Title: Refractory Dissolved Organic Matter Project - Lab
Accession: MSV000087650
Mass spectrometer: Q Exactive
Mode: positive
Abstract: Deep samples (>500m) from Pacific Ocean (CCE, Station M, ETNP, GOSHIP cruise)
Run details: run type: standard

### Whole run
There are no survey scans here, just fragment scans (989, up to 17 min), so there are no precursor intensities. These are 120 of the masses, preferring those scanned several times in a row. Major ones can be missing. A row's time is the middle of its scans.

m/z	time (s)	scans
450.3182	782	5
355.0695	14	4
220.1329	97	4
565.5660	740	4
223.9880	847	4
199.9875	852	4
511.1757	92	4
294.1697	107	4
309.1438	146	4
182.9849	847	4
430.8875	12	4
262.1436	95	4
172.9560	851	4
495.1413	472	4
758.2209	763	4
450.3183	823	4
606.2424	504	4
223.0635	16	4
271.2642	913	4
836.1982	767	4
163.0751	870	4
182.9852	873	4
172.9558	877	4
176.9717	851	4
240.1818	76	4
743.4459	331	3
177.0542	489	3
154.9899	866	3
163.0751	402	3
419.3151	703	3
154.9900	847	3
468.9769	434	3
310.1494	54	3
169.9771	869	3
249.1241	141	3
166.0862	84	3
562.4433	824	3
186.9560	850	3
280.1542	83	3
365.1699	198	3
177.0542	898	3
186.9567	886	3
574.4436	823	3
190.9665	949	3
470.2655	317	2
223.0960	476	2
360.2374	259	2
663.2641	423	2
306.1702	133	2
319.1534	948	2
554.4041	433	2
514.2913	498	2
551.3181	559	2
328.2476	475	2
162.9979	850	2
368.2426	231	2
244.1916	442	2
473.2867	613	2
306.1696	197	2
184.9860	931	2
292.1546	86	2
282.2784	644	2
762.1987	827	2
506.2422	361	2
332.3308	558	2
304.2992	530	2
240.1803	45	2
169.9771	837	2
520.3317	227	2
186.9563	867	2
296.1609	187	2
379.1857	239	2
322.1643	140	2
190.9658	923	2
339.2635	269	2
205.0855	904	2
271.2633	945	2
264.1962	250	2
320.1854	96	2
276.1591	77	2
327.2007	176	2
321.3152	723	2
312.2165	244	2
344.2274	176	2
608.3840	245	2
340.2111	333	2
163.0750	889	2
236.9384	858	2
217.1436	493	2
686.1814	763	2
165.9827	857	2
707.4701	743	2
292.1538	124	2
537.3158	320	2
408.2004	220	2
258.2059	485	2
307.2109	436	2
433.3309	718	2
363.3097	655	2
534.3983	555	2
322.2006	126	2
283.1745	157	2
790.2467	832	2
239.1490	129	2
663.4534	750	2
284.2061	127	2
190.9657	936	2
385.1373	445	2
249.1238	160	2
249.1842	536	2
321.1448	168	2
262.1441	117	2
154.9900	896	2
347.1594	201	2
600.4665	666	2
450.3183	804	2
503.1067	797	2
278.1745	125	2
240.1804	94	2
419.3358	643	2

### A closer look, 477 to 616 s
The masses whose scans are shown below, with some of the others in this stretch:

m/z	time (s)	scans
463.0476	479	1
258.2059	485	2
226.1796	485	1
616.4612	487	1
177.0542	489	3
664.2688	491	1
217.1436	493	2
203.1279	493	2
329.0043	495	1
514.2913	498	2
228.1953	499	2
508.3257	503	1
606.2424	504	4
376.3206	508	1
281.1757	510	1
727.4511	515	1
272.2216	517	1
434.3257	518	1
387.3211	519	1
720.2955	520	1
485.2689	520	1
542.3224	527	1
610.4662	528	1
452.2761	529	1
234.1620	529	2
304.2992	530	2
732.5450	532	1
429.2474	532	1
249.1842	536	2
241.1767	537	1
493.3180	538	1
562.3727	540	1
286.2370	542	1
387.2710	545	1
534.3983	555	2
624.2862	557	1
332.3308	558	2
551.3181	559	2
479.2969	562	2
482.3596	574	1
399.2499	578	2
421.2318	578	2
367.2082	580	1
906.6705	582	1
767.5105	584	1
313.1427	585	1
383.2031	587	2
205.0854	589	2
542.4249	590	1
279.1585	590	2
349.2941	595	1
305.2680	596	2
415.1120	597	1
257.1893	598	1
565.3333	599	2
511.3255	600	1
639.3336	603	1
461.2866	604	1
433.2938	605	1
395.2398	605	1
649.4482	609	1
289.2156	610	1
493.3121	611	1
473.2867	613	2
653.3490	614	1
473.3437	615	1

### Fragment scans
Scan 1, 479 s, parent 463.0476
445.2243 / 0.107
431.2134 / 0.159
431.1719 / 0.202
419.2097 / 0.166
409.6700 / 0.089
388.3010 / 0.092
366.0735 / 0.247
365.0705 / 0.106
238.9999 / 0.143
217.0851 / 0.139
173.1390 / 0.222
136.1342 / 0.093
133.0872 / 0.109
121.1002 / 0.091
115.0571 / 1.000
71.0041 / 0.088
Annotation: Mass differences fit H3PO4 to 365.0705. By mass alone: 173.1390 C7H17N4O+, 121.1002 C9H13+.

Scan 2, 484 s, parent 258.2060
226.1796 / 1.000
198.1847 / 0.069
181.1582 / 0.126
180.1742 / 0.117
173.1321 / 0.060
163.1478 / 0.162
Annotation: Likely formula C14H27NO3 ([M+H]+, ion C14H28NO3+). Confidence 0.97. Likely class: Fatty Acyls.
Possible structures for C14H27NO3 [M+H]+ (probability):
COC(=O)CCCCCCCCCCCC(N)=O (in silico), p=0.09
14-amino-14-oxotetradecanoic acid, NC(=O)CCCCCCCCCCCCC(=O)O (in silico), p=0.03
none of these, p=0.88
Peaks:
163.1478: C12H19+
173.1321: C13H17+
180.1742: C12H22N+
181.1582: C12H21O+
198.1847: C12H24NO+
226.1796: C13H24NO2+

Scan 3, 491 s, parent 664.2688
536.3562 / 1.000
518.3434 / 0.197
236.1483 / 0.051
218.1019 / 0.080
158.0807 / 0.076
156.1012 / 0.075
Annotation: By mass alone: 158.0807 C7H12NO3+, 156.1012 C8H14NO2+.

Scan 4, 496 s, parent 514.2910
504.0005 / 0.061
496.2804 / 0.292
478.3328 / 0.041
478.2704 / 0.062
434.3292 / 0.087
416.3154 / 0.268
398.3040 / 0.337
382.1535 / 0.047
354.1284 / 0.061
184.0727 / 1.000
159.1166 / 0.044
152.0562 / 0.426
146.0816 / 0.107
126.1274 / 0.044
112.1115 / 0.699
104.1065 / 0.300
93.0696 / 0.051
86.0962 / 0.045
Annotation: Lipid: LPC 18:5 (C26H44NO7P, [M+H]+).
Peaks:
86.0962: C5H12N+
93.0696: C7H9+
104.1065: C5H14NO+
112.1115: C7H14N+
126.1274: C8H16N+
146.0816: C6H12NO3+
159.1166: C12H15+
184.0727: C5H15NO4P+
416.3154: C26H42NO3+
478.2704: C26H41NO5P+
496.2804: C26H43NO6P+

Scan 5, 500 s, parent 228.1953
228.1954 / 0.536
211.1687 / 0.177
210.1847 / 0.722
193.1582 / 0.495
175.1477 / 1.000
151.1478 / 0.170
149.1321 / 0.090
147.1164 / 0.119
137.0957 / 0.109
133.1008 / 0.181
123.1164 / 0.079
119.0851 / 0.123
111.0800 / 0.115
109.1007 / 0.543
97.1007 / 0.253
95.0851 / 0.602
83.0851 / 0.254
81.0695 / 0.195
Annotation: The ion is C13H26NO2+. Confidence 1.00. Likely class: Fatty Acyls.
Peaks:
81.0695: C6H9+
83.0851: C6H11+
95.0851: C7H11+
97.1007: C7H13+
109.1007: C8H13+
111.0800: C7H11O+
119.0851: C9H11+
123.1164: C9H15+
133.1008: C10H13+
147.1164: C11H15+
149.1321: C11H17+
151.1478: C11H19+
175.1477: C13H19+
193.1582: C13H21O+
210.1847: C13H24NO+
211.1687: C13H23O2+
228.1954: C13H26NO2+ precursor

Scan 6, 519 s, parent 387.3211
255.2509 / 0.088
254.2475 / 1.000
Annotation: Best ion formula, uncertain: C21H43N2O4+. Confidence 0.85.
Peaks:
254.2475: C16H32NO+

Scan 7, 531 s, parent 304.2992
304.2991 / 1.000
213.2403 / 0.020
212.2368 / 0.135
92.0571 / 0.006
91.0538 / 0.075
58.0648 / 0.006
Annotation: [M]+ of C21H38N: Benzododecinium, CCCCCCCCCCCC[N+](C)(C)Cc1ccccc1, or an isomer much like it. Confidence 0.97. Likely class: Benzene and substituted derivatives.
Peaks:
58.0648: C3H8N+
91.0538: C7H7+
212.2368: C14H30N+
304.2991: C21H38N+ precursor

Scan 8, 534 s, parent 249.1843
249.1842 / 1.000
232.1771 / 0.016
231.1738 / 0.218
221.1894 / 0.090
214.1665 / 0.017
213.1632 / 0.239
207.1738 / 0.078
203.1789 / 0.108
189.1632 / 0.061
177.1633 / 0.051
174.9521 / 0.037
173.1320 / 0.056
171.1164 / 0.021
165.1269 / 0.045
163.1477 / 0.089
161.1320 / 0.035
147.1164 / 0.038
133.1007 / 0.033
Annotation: Likely formula C16H24O2 ([M+H]+, ion C16H25O2+). Confidence 0.76.
Peaks:
133.1007: C10H13+
147.1164: C11H15+
161.1320: C12H17+
163.1477: C12H19+
165.1269: C11H17O+
171.1164: C13H15+
173.1320: C13H17+
177.1633: C13H21+
189.1632: C14H21+
203.1789: C15H23+
207.1738: C14H23O+
213.1632: C16H21+
221.1894: C15H25O+
231.1738: C16H23O+
249.1842: C16H25O2+ precursor

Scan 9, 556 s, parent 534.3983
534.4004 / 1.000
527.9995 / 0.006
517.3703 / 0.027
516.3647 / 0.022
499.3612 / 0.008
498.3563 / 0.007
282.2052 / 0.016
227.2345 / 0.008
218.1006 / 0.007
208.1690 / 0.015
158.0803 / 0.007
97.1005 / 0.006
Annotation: Precursor ion composition C28H56NO8+; no structure assigned.
Peaks:
97.1005: C7H13+
158.0803: C7H12NO3+
208.1690: C13H22NO+
218.1006: C9H16NO5+
282.2052: C16H28NO3+
499.3612: C28H51O7+
517.3703: C28H53O8+
534.4004: C28H56NO8+ precursor

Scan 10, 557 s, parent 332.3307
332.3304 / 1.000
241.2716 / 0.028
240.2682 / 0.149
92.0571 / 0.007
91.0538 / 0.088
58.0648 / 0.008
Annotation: [M]+ of C23H42N: Benzyl-dimethyl-tetradecylammonium, CCCCCCCCCCCCCC[N+](C)(C)Cc1ccccc1, or an isomer much like it. Confidence 0.96. Likely class: Benzene and substituted derivatives.
Peaks:
58.0648: C3H8N+
91.0538: C7H7+
240.2682: C16H34N+
332.3304: C23H42N+ precursor

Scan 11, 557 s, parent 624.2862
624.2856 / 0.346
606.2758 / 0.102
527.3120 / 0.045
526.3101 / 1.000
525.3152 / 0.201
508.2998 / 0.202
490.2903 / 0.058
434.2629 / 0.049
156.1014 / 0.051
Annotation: Mass differences fit H2O to 606.2758. By mass alone: 156.1014 C8H14NO2+.

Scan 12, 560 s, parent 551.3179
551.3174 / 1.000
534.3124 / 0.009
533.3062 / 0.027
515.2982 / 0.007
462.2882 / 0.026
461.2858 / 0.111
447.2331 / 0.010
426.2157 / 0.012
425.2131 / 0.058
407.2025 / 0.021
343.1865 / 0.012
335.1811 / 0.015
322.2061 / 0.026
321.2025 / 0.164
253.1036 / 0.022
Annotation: Likely formula C28H48O9 ([M+Na]+, ion C28H48NaO9+). Confidence 0.97.
Peaks:
253.1036: C11H18NaO5+
321.2025: C17H30NaO4+
335.1811: C17H28NaO5+
343.1865: C19H28NaO4+
407.2025: C20H32NaO7+
425.2131: C20H34NaO8+
447.2331: C23H36NaO7+
461.2858: C25H42NaO6+
533.3062: C28H46NaO8+
551.3174: C28H48NaO9+ precursor

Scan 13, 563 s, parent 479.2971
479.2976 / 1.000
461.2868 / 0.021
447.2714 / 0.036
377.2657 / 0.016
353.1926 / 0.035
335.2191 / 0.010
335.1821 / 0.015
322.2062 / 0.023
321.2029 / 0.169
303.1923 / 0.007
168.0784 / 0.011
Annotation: Likely formula C25H44O7 ([M+Na]+, ion C25H44NaO7+). Confidence 0.96.
Peaks:
303.1923: C17H28NaO3+
321.2029: C17H30NaO4+
335.1821: C17H28NaO5+
335.2191: C18H32NaO4+
353.1926: C17H30NaO6+
377.2657: C21H38NaO4+
447.2714: C24H40NaO6+
461.2868: C25H42NaO6+
479.2976: C25H44NaO7+ precursor

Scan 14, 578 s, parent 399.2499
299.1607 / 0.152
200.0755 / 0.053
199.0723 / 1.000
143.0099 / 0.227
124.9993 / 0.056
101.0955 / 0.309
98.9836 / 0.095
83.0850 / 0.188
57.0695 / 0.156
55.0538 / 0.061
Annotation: Putatively Tri(butoxyethyl)phosphate (C18H39O7P, [M+H]+): CCCCOCCOP(=O)(OCCOCCCC)OCCOCCCC.
Peaks:
57.0695: C4H9+
83.0850: C6H11+
98.9836: H4O4P+
101.0955: C6H13O+
124.9993: C2H6O4P+
143.0099: C2H8O5P+
199.0723: C6H16O5P+
299.1607: C12H28O6P+

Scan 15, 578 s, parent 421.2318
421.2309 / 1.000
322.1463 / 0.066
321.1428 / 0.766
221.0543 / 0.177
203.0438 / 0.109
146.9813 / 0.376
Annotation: Elutes with scan 14, and together they fit one molecule, C18H39O7P, as [M+H]+ there and [M+Na]+ here. So this ion is probably C18H39NaO7P+.
Possible structures for C18H39O7P [M+Na]+ (probability):
Tri(butoxyethyl)phosphate, CCCCOCCOP(=O)(OCCOCCCC)OCCOCCCC, p=0.17
none of these, p=0.83
Peaks:
146.9813: C2H5NaO4P+
203.0438: C6H13NaO4P+
221.0543: C6H15NaO5P+
321.1428: C12H27NaO6P+
421.2309: C18H39NaO7P+ precursor

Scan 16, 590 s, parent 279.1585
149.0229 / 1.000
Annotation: Level 2: Dibutyl phthalate | C16H22O4 | [M+H]+ | CCCCOC(=O)c1ccccc1C(=O)OCCCC Stereochemistry is not determined. Belongs to Benzene and substituted derivatives.
Peaks:
149.0229: C8H5O3+

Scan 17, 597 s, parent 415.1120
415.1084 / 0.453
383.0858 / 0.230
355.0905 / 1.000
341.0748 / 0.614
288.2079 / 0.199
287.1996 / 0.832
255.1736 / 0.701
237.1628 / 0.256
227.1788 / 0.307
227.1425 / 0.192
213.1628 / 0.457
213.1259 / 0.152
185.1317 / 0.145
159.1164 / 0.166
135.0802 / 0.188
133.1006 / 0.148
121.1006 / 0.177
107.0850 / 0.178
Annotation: Mass differences fit CH4O to 383.0858, C2H4O2 to 355.0905. By mass alone: 159.1164 C12H15+, 135.0802 C9H11O+, 133.1006 C10H13+, 121.1006 C9H13+, 107.0850 C8H11+.

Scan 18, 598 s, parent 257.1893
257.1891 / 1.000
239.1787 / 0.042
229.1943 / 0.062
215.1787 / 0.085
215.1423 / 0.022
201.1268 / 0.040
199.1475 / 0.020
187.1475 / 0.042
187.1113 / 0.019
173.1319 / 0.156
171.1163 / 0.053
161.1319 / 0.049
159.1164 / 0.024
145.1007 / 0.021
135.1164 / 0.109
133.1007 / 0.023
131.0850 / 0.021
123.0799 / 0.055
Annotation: The ion is C18H25O+. Confidence 1.00.
Peaks:
123.0799: C8H11O+
131.0850: C10H11+
133.1007: C10H13+
135.1164: C10H15+
145.1007: C11H13+
159.1164: C12H15+
161.1319: C12H17+
171.1163: C13H15+
173.1319: C13H17+
187.1113: C13H15O+
187.1475: C14H19+
199.1475: C15H19+
201.1268: C14H17O+
215.1423: C15H19O+
215.1787: C16H23+
229.1943: C17H25+
239.1787: C18H23+
257.1891: C18H25O+ precursor

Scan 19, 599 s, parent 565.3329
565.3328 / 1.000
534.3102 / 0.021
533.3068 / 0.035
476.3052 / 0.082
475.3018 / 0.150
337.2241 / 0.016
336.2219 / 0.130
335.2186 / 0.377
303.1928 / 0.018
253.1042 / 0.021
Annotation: Likely formula C29H50O9 ([M+Na]+, ion C29H50NaO9+). Confidence 0.98.
Peaks:
253.1042: C11H18NaO5+
303.1928: C17H28NaO3+
335.2186: C18H32NaO4+
475.3018: C26H44NaO6+
533.3068: C28H46NaO8+
565.3328: C29H50NaO9+ precursor

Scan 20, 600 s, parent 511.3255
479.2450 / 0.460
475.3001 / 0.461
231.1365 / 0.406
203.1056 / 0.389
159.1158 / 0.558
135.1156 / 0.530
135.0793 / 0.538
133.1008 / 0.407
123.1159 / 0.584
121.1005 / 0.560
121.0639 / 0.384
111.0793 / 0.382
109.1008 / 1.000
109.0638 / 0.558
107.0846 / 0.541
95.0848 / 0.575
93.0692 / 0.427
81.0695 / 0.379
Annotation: The ion is C28H47O8+. Confidence 0.98.
Possible structures for C28H46O8 [M+H]+ (probability):
Pladienolide F, CCC(O)C(C)C1OC1CC(C)(O)C=CC=C(C)C1OC(=O)CC(O)CCC(C)(O)C(O)C=CC1C, p=0.20
Pladienolide G, CCC(O)C(C)(O)C1OC1CC(C)C=CC=C(C)C1OC(=O)CC(O)CCC(C)(O)C(O)C=CC1C, p=0.09
none of these, p=0.71
Peaks:
81.0695: C6H9+
93.0692: C7H9+
95.0848: C7H11+
107.0846: C8H11+
109.0638: C7H9O+
109.1008: C8H13+
111.0793: C7H11O+
121.0639: C8H9O+
121.1005: C9H13+
123.1159: C9H15+
133.1008: C10H13+
135.0793: C9H11O+
135.1156: C10H15+
159.1158: C12H15+
203.1056: C13H15O2+
231.1365: C15H19O2+

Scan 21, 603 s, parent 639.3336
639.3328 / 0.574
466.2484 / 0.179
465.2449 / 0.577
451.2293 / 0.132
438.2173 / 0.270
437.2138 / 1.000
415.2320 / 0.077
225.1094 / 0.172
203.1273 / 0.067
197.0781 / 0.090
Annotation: Likely formula C31H52O12 ([M+Na]+, ion C31H52NaO12+). Confidence 0.99.
Peaks:
197.0781: C8H14NaO4+
203.1273: C10H19O4+
225.1094: C10H18NaO4+
415.2320: C21H35O8+
639.3328: C31H52NaO12+ precursor

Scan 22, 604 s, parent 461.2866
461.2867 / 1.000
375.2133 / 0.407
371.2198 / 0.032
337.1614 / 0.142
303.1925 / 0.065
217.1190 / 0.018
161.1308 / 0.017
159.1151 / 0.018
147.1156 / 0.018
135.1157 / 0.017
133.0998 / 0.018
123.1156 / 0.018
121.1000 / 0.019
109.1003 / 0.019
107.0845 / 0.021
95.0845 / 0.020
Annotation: Likely formula C25H42O6 ([M+Na]+, ion C25H42NaO6+). Confidence 0.95.
Possible structures for C25H42O6 [M+Na]+ (probability):
Herboxidiene, COC(C(C)O)C(C)C1OC1(C)CC(C)C=CC=C(C)C1OC(CC(=O)O)CCC1C, p=0.11
none of these, p=0.89
Peaks:
95.0845: C7H11+
107.0845: C8H11+
109.1003: C8H13+
121.1000: C9H13+
123.1156: C9H15+
133.0998: C10H13+
135.1157: C10H15+
147.1156: C11H15+
217.1190: C12H18NaO2+
303.1925: C17H28NaO3+
337.1614: C16H26NaO6+
375.2133: C20H32NaO5+
461.2867: C25H42NaO6+ precursor

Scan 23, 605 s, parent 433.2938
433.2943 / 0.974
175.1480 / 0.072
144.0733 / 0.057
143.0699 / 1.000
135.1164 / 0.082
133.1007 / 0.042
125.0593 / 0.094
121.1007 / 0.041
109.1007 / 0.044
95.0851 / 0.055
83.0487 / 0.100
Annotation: The ion is C26H41O5+. Confidence 1.00.
Peaks:
83.0487: C5H7O+
95.0851: C7H11+
109.1007: C8H13+
121.1007: C9H13+
125.0593: C7H9O2+
133.1007: C10H13+
135.1164: C10H15+
143.0699: C7H11O3+
175.1480: C13H19+
433.2943: C26H41O5+ precursor

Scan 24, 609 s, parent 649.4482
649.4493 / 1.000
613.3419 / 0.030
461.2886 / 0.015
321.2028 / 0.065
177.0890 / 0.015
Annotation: Likely formula C32H66O11 ([M+Na]+, ion C32H66NaO11+). Confidence 0.92. Likely class: Organooxygen compounds. Another ion of the same compound would help confirm this.

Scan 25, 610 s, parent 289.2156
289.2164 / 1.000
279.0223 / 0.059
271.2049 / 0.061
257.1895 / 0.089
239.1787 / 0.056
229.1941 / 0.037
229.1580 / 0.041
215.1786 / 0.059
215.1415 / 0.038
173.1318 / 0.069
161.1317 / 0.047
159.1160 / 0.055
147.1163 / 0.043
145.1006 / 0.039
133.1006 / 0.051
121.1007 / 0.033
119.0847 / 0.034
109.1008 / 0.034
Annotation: The ion is C19H29O2+. Confidence 1.00.
Peaks:
109.1008: C8H13+
119.0847: C9H11+
121.1007: C9H13+
133.1006: C10H13+
145.1006: C11H13+
147.1163: C11H15+
159.1160: C12H15+
161.1317: C12H17+
173.1318: C13H17+
215.1415: C15H19O+
215.1786: C16H23+
229.1580: C16H21O+
229.1941: C17H25+
239.1787: C18H23+
257.1895: C18H25O+
271.2049: C19H27O+
289.2164: C19H29O2+ precursor

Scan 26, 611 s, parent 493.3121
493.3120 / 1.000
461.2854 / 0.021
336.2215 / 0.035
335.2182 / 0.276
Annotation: Likely formula C26H46O7 ([M+Na]+, ion C26H46NaO7+). Confidence 0.98.
Peaks:
335.2182: C18H32NaO4+
461.2854: C25H42NaO6+
493.3120: C26H46NaO7+ precursor

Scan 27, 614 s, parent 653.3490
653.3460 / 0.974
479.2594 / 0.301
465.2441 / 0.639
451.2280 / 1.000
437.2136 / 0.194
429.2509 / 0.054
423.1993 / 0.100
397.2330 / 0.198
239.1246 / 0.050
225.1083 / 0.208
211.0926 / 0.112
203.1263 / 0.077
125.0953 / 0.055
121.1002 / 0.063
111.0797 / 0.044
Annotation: Likely formula C32H54O12 ([M+Na]+, ion C32H54NaO12+). Confidence 0.92.
Peaks:
111.0797: C7H11O+
121.1002: C9H13+
125.0953: C8H13O+
203.1263: C10H19O4+
211.0926: C9H16NaO4+
225.1083: C10H18NaO4+
239.1246: C11H20NaO4+
397.2330: C23H34NaO4+
423.1993: C22H31O8+
437.2136: C21H34NaO8+
451.2280: C22H36NaO8+
465.2441: C23H38NaO8+
479.2594: C24H40NaO8+
653.3460: C32H54NaO12+ precursor

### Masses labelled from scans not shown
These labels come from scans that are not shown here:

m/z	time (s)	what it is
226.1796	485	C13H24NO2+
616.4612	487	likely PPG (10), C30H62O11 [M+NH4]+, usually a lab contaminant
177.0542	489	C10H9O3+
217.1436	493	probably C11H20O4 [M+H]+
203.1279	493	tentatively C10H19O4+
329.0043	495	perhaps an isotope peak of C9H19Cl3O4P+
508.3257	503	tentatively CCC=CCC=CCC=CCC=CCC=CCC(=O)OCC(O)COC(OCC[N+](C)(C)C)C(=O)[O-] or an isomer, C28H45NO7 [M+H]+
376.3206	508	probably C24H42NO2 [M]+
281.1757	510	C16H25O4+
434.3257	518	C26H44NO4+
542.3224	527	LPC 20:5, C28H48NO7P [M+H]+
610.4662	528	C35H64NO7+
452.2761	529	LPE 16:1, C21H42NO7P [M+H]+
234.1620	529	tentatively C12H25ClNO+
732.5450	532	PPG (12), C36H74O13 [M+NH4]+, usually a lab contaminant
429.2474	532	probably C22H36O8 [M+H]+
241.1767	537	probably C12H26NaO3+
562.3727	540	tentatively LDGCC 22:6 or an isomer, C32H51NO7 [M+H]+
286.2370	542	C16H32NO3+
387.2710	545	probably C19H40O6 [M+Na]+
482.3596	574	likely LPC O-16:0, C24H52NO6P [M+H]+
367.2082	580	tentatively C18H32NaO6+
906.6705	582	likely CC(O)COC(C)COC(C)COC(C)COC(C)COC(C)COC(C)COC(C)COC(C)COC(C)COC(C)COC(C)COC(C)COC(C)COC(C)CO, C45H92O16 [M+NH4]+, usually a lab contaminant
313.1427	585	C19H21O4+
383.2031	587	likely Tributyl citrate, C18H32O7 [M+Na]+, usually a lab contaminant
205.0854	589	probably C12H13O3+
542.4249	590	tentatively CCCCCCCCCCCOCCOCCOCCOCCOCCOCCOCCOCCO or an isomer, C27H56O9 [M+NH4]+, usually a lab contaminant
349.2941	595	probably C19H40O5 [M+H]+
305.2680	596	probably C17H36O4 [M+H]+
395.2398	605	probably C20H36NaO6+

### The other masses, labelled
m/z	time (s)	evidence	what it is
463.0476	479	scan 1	unknown
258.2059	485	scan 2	probably C14H27NO3 [M+H]+
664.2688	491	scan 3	unknown
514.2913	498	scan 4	LPC 18:5, C26H44NO7P [M+H]+
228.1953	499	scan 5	C13H26NO2+
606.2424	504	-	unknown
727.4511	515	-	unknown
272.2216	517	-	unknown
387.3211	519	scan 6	tentatively C21H43N2O4+
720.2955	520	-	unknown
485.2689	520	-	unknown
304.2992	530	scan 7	Benzododecinium or an isomer, C21H38N [M]+, usually a lab contaminant
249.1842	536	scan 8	probably C16H24O2 [M+H]+
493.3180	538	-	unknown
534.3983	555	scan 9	C28H56NO8+
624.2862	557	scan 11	unknown
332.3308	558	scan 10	Benzyl-dimethyl-tetradecylammonium or an isomer, C23H42N [M]+, usually a lab contaminant
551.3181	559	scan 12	probably C28H48O9 [M+Na]+
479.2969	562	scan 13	probably C25H44O7 [M+Na]+
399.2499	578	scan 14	putatively Tri(butoxyethyl)phosphate, C18H39O7P [M+H]+, usually a lab contaminant
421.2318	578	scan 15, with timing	probably [M+Na]+ of the molecule that gives 399.2499 (putatively Tri(butoxyethyl)phosphate), usually a lab contaminant
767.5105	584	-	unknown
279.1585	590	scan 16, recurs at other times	putatively Dibutyl phthalate or an isomer, C16H22O4 [M+H]+, usually a lab contaminant (perhaps background, or a peak's tail)
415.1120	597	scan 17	unknown
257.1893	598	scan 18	C18H25O+
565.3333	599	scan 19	probably C29H50O9 [M+Na]+
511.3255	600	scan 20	C28H47O8+
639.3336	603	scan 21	probably C31H52O12 [M+Na]+
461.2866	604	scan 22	probably C25H42O6 [M+Na]+
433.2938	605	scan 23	C26H41O5+
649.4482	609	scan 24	probably C32H66O11 [M+Na]+
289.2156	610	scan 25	C19H29O2+
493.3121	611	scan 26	probably C26H46O7 [M+Na]+
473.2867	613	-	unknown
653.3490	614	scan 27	probably C32H54O12 [M+Na]+
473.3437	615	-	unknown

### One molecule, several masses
- At 578 s, 2 masses probably come from one molecule, putatively Tri(butoxyethyl)phosphate (C18H39O7P), usually a lab contaminant: 399.2499 [M+H]+ and 421.2318 [M+Na]+.